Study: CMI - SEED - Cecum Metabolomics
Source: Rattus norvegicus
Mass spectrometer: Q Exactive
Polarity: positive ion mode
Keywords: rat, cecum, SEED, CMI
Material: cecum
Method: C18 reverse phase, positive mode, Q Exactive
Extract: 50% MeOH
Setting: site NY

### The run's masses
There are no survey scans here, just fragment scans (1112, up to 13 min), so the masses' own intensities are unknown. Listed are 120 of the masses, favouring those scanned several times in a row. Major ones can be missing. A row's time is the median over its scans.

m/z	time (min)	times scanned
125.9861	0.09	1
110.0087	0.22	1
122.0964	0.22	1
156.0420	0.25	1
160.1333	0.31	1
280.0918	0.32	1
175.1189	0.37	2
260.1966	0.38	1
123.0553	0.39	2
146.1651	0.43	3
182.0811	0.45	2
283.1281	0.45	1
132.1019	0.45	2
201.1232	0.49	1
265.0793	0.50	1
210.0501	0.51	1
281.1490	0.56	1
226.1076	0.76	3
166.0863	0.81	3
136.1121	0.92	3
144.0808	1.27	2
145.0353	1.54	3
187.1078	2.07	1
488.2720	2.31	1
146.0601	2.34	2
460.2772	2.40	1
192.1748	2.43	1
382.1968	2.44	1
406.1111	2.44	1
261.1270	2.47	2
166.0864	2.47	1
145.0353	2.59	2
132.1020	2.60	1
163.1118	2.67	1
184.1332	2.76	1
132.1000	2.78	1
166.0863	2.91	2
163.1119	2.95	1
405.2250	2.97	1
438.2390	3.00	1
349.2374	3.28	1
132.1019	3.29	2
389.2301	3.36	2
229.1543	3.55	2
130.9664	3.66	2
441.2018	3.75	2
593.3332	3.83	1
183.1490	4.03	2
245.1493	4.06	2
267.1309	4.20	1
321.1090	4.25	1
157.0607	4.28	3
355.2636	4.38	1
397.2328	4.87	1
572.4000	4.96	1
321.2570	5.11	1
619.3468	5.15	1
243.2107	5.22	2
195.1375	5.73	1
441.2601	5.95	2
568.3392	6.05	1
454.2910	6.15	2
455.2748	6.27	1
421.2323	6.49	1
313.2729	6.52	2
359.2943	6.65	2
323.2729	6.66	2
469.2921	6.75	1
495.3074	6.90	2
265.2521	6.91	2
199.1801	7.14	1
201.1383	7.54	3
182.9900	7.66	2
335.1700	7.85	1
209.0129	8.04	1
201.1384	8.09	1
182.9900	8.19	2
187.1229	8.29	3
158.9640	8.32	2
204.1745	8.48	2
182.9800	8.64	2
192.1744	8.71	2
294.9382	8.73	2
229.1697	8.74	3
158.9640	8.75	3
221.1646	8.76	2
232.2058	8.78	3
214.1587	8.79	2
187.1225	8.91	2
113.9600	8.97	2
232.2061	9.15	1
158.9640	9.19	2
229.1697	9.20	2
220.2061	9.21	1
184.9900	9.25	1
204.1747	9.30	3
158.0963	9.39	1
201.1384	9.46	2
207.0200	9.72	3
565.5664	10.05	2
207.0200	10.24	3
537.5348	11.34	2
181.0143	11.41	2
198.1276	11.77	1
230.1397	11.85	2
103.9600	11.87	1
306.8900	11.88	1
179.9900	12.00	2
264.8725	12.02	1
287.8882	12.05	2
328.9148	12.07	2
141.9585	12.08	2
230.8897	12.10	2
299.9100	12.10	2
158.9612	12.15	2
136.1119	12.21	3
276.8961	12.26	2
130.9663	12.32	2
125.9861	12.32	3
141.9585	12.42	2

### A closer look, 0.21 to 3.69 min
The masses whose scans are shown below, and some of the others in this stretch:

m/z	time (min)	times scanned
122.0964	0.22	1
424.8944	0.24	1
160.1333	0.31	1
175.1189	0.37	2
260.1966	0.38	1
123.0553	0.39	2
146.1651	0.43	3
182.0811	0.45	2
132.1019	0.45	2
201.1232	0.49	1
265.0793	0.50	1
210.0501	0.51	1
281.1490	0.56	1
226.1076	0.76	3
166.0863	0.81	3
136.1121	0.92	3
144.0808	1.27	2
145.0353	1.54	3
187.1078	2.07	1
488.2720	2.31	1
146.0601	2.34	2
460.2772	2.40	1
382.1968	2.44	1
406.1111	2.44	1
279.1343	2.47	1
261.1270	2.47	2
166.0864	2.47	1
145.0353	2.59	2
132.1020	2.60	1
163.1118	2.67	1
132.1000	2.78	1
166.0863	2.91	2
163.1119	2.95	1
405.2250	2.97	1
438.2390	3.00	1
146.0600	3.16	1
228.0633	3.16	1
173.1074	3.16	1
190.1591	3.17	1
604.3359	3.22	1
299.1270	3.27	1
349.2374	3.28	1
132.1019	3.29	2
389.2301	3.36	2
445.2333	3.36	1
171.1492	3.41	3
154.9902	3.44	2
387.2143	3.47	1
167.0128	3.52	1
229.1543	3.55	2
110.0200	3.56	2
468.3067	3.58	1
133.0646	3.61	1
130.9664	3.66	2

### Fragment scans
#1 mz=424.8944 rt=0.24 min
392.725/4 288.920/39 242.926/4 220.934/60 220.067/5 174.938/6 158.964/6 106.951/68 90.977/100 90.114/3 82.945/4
Reads as inorganic or metal-containing ion.

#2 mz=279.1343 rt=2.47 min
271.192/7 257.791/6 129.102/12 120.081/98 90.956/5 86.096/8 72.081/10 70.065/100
[M+H]+ of C14H18N2O4; a weak lead is prolyltyrosine, O=C(O)C(Cc1ccc(O)cc1)NC(=O)C1CCCN1 or something close to it.
Candidates for C14H18N2O4 [M+H]+, with the chance of each: prolyltyrosine, O=C(O)C(Cc1ccc(O)cc1)NC(=O)C1CCCN1 0.36 | not listed 0.64
Assigned peaks: 129.102: C6H13N2O+ | 120.081: C8H10N+ | 86.096: C5H12N+ | 72.081: C4H10N+ | 70.065: C4H8N+

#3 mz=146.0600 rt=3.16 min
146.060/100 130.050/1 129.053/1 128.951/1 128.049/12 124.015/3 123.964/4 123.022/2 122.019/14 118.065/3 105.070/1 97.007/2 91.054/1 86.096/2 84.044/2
Ion formula C9H8NO+; adduct and structure open.

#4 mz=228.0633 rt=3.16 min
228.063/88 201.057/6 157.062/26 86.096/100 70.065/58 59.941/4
Ion formula C11H11NNaO3+; adduct and structure open. Another ion of the same compound would help confirm this.

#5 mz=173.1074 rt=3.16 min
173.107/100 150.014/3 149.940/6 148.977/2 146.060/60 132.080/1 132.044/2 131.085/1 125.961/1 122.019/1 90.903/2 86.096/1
Reads as inorganic or metal-containing ion. A better scan would help confirm this.

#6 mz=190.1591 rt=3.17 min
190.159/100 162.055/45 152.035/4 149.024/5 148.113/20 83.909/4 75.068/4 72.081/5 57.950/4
Best ion formula, uncertain: C13H20N+. A better scan would help confirm this.

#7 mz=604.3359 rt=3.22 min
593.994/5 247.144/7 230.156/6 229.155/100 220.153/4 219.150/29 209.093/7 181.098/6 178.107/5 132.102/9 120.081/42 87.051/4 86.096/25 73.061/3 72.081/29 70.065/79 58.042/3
C30H46N5O8+; most likely C30H45N5O8 as [M+H]+. No structure assigned. Likely class: Polypeptides.
Assigned peaks: 247.144: C14H19N2O2+ | 229.155: C11H21N2O3+ | 219.150: C13H19N2O+ | 209.093: C10H13N2O3+ | 181.098: C9H13N2O2+ | 178.107: C7H16NO4+ | 132.102: C6H14NO2+ | 120.081: C8H10N+ | 86.096: C5H12N+ | 72.081: C4H10N+ | 70.065: C4H8N+

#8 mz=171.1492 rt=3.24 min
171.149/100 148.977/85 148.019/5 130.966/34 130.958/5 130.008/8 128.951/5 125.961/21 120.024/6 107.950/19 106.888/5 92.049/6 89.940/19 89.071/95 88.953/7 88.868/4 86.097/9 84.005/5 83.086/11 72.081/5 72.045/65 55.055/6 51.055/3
[M+H]+ of C9H18N2O; best candidate, uncertain: 3-Cyclohexyl-1,1-dimethylurea, CN(C)C(=O)NC1CCCCC1.

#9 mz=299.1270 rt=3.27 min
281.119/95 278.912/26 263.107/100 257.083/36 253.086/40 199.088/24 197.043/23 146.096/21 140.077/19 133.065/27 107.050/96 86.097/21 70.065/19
Precursor loses C2H6O to 253.086. Fragments with one fitting formula: 146.096 C10H12N+, 107.050 C7H7O+, 86.097 C5H12N+, 70.065 C4H8N+.

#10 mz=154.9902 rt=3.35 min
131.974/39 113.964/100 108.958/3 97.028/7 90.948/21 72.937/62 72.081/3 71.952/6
Reads as inorganic or metal-containing ion.

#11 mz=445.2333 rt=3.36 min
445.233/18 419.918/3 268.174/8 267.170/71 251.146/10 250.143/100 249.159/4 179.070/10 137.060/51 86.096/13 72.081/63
[M+H]+ of C24H32N2O6; best candidate, uncertain: JBIR-94, COc1cc(CCC(=O)NCCCCNC(=O)CCc2ccc(O)c(OC)c2)ccc1O.
Candidates for C24H32N2O6 [M+H]+, with the chance of each: JBIR-94, COc1cc(CCC(=O)NCCCCNC(=O)CCc2ccc(O)c(OC)c2)ccc1O 0.70 | not listed 0.30
Assigned peaks: 445.233: precursor | 267.170: C14H23N2O3+ | 250.143: C14H20NO3+ | 249.159: C14H21N2O2+ | 179.070: C10H11O3+ | 137.060: C8H9O2+ | 86.096: C5H12N+ | 72.081: C4H10N+

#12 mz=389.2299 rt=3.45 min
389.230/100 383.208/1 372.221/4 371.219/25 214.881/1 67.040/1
C21H34NaO5+; most likely C21H34O5 as [M+Na]+. No structure assigned.
Candidates for C21H34O5 [M+Na]+, with the chance of each: Arbaprostil, CCCCCC(C)(O)C=CC1C(O)CC(=O)C1CC=CCCCC(=O)O 0.40 | 15(R)-15-methyl Prostaglandin D2, CCCCCC(C)(O)C=CC1C(=O)CC(O)C1CC=CCCCC(=O)O 0.08 | CCCCC(C)C(O)C=CC1C(O)CC(=O)C1CC=CCCCC(=O)O 0.08 | not listed 0.44
Assigned peaks: 389.230: precursor | 371.219: C21H32NaO4+ (H2O lost)

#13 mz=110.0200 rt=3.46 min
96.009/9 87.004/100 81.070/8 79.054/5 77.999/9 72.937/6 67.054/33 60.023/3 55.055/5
Reads as inorganic or metal-containing ion. A better scan would help confirm this.

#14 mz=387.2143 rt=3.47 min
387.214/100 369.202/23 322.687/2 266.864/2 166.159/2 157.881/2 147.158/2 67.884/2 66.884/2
Best ion formula, uncertain: C21H32NaO5+.
Assigned peaks: 387.214: precursor | 369.202: C21H30NaO4+ (H2O lost)

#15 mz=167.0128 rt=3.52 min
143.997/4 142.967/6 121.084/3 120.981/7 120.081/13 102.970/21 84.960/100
Reads as calcium adduct ion (CaC5H7N2O2+).

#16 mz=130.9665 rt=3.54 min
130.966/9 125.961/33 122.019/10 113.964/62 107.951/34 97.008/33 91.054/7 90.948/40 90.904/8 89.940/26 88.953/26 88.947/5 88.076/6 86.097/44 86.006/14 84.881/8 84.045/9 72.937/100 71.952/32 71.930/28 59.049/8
Reads as iron adduct ion (FeC2H5NO2+).

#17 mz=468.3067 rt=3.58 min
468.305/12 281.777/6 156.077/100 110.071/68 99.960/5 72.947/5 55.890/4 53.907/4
Best ion formula, uncertain: C24H42N3O6+.
Candidates for C24H41N3O6 [M+H]+, with the chance of each: CCCCCCCCC1OOC(CCCCCCCC(=O)NC(Cc2cnc[nH]2)C(=O)O)O1 (in silico) 0.11 | not listed 0.89
Assigned peaks: 468.305: precursor | 156.077: C6H10N3O2+ | 110.071: C5H8N3+

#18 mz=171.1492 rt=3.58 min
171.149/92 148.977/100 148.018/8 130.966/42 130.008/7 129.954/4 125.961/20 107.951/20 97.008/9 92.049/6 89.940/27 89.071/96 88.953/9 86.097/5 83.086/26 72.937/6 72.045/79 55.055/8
Best ion formula, uncertain: C9H19N2O+.

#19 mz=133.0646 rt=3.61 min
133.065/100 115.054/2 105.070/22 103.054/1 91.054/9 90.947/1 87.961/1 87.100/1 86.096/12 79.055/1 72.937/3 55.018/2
Precursor loses CO to 105.070, C2H2O to 91.054. Fragments with one fitting formula: 115.054 C9H7+, 105.070 C8H9+, 91.054 C7H7+, 86.096 C5H12N+, 55.018 C3H3O+.

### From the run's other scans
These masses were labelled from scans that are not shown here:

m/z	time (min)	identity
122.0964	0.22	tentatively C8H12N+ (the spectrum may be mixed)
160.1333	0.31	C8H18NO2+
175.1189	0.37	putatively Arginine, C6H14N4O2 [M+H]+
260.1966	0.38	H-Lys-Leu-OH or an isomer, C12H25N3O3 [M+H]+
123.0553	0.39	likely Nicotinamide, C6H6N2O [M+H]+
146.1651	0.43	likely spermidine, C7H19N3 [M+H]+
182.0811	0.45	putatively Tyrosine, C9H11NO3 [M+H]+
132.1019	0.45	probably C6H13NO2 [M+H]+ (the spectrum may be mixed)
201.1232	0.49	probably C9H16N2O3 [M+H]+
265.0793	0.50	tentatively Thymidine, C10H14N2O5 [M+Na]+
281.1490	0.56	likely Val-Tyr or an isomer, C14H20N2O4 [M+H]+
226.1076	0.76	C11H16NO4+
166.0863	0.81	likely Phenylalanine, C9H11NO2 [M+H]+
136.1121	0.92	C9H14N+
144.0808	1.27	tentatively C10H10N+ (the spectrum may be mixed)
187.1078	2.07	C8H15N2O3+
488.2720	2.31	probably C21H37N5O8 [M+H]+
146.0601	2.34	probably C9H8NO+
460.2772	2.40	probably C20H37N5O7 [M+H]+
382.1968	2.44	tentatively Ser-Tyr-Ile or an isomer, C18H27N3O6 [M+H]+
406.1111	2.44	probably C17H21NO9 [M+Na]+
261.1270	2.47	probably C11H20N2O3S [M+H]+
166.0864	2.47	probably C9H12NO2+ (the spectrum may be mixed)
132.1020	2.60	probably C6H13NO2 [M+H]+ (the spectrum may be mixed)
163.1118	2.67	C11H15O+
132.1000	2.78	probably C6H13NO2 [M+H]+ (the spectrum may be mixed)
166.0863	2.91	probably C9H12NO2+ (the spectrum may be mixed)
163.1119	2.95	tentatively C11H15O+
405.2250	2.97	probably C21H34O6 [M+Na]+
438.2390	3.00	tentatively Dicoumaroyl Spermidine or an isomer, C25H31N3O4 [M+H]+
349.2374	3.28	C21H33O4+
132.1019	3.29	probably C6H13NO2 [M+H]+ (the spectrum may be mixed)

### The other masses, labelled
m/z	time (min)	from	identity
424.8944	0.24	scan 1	probably an inorganic or metal-containing ion
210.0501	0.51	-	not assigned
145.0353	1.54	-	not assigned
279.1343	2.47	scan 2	tentatively prolyltyrosine or an isomer, C14H18N2O4 [M+H]+
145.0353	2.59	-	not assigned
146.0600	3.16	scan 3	probably C9H8NO+
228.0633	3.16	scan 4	probably C11H11NNaO3+
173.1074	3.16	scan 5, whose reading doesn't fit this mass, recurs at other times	not assigned (perhaps background, or a peak's tail)
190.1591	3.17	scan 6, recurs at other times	tentatively C13H20N+ (perhaps background, or a peak's tail)
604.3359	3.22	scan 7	probably C30H45N5O8 [M+H]+
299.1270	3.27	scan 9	not assigned
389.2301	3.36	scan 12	probably C21H34O5 [M+Na]+
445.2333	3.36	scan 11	tentatively JBIR-94, C24H32N2O6 [M+H]+
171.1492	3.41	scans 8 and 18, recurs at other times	tentatively 3-Cyclohexyl-1,1-dimethylurea, C9H18N2O [M+H]+ (perhaps background, or a peak's tail)
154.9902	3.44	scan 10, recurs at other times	probably an inorganic or metal-containing ion (perhaps background, or a peak's tail)
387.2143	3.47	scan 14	tentatively C21H32NaO5+
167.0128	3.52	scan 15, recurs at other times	probably a calcium adduct ion (perhaps background, or a peak's tail)
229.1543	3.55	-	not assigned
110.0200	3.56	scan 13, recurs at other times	probably an inorganic or metal-containing ion (perhaps background, or a peak's tail)
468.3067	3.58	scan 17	tentatively C24H42N3O6+
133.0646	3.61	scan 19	not assigned
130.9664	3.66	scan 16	probably an iron adduct ion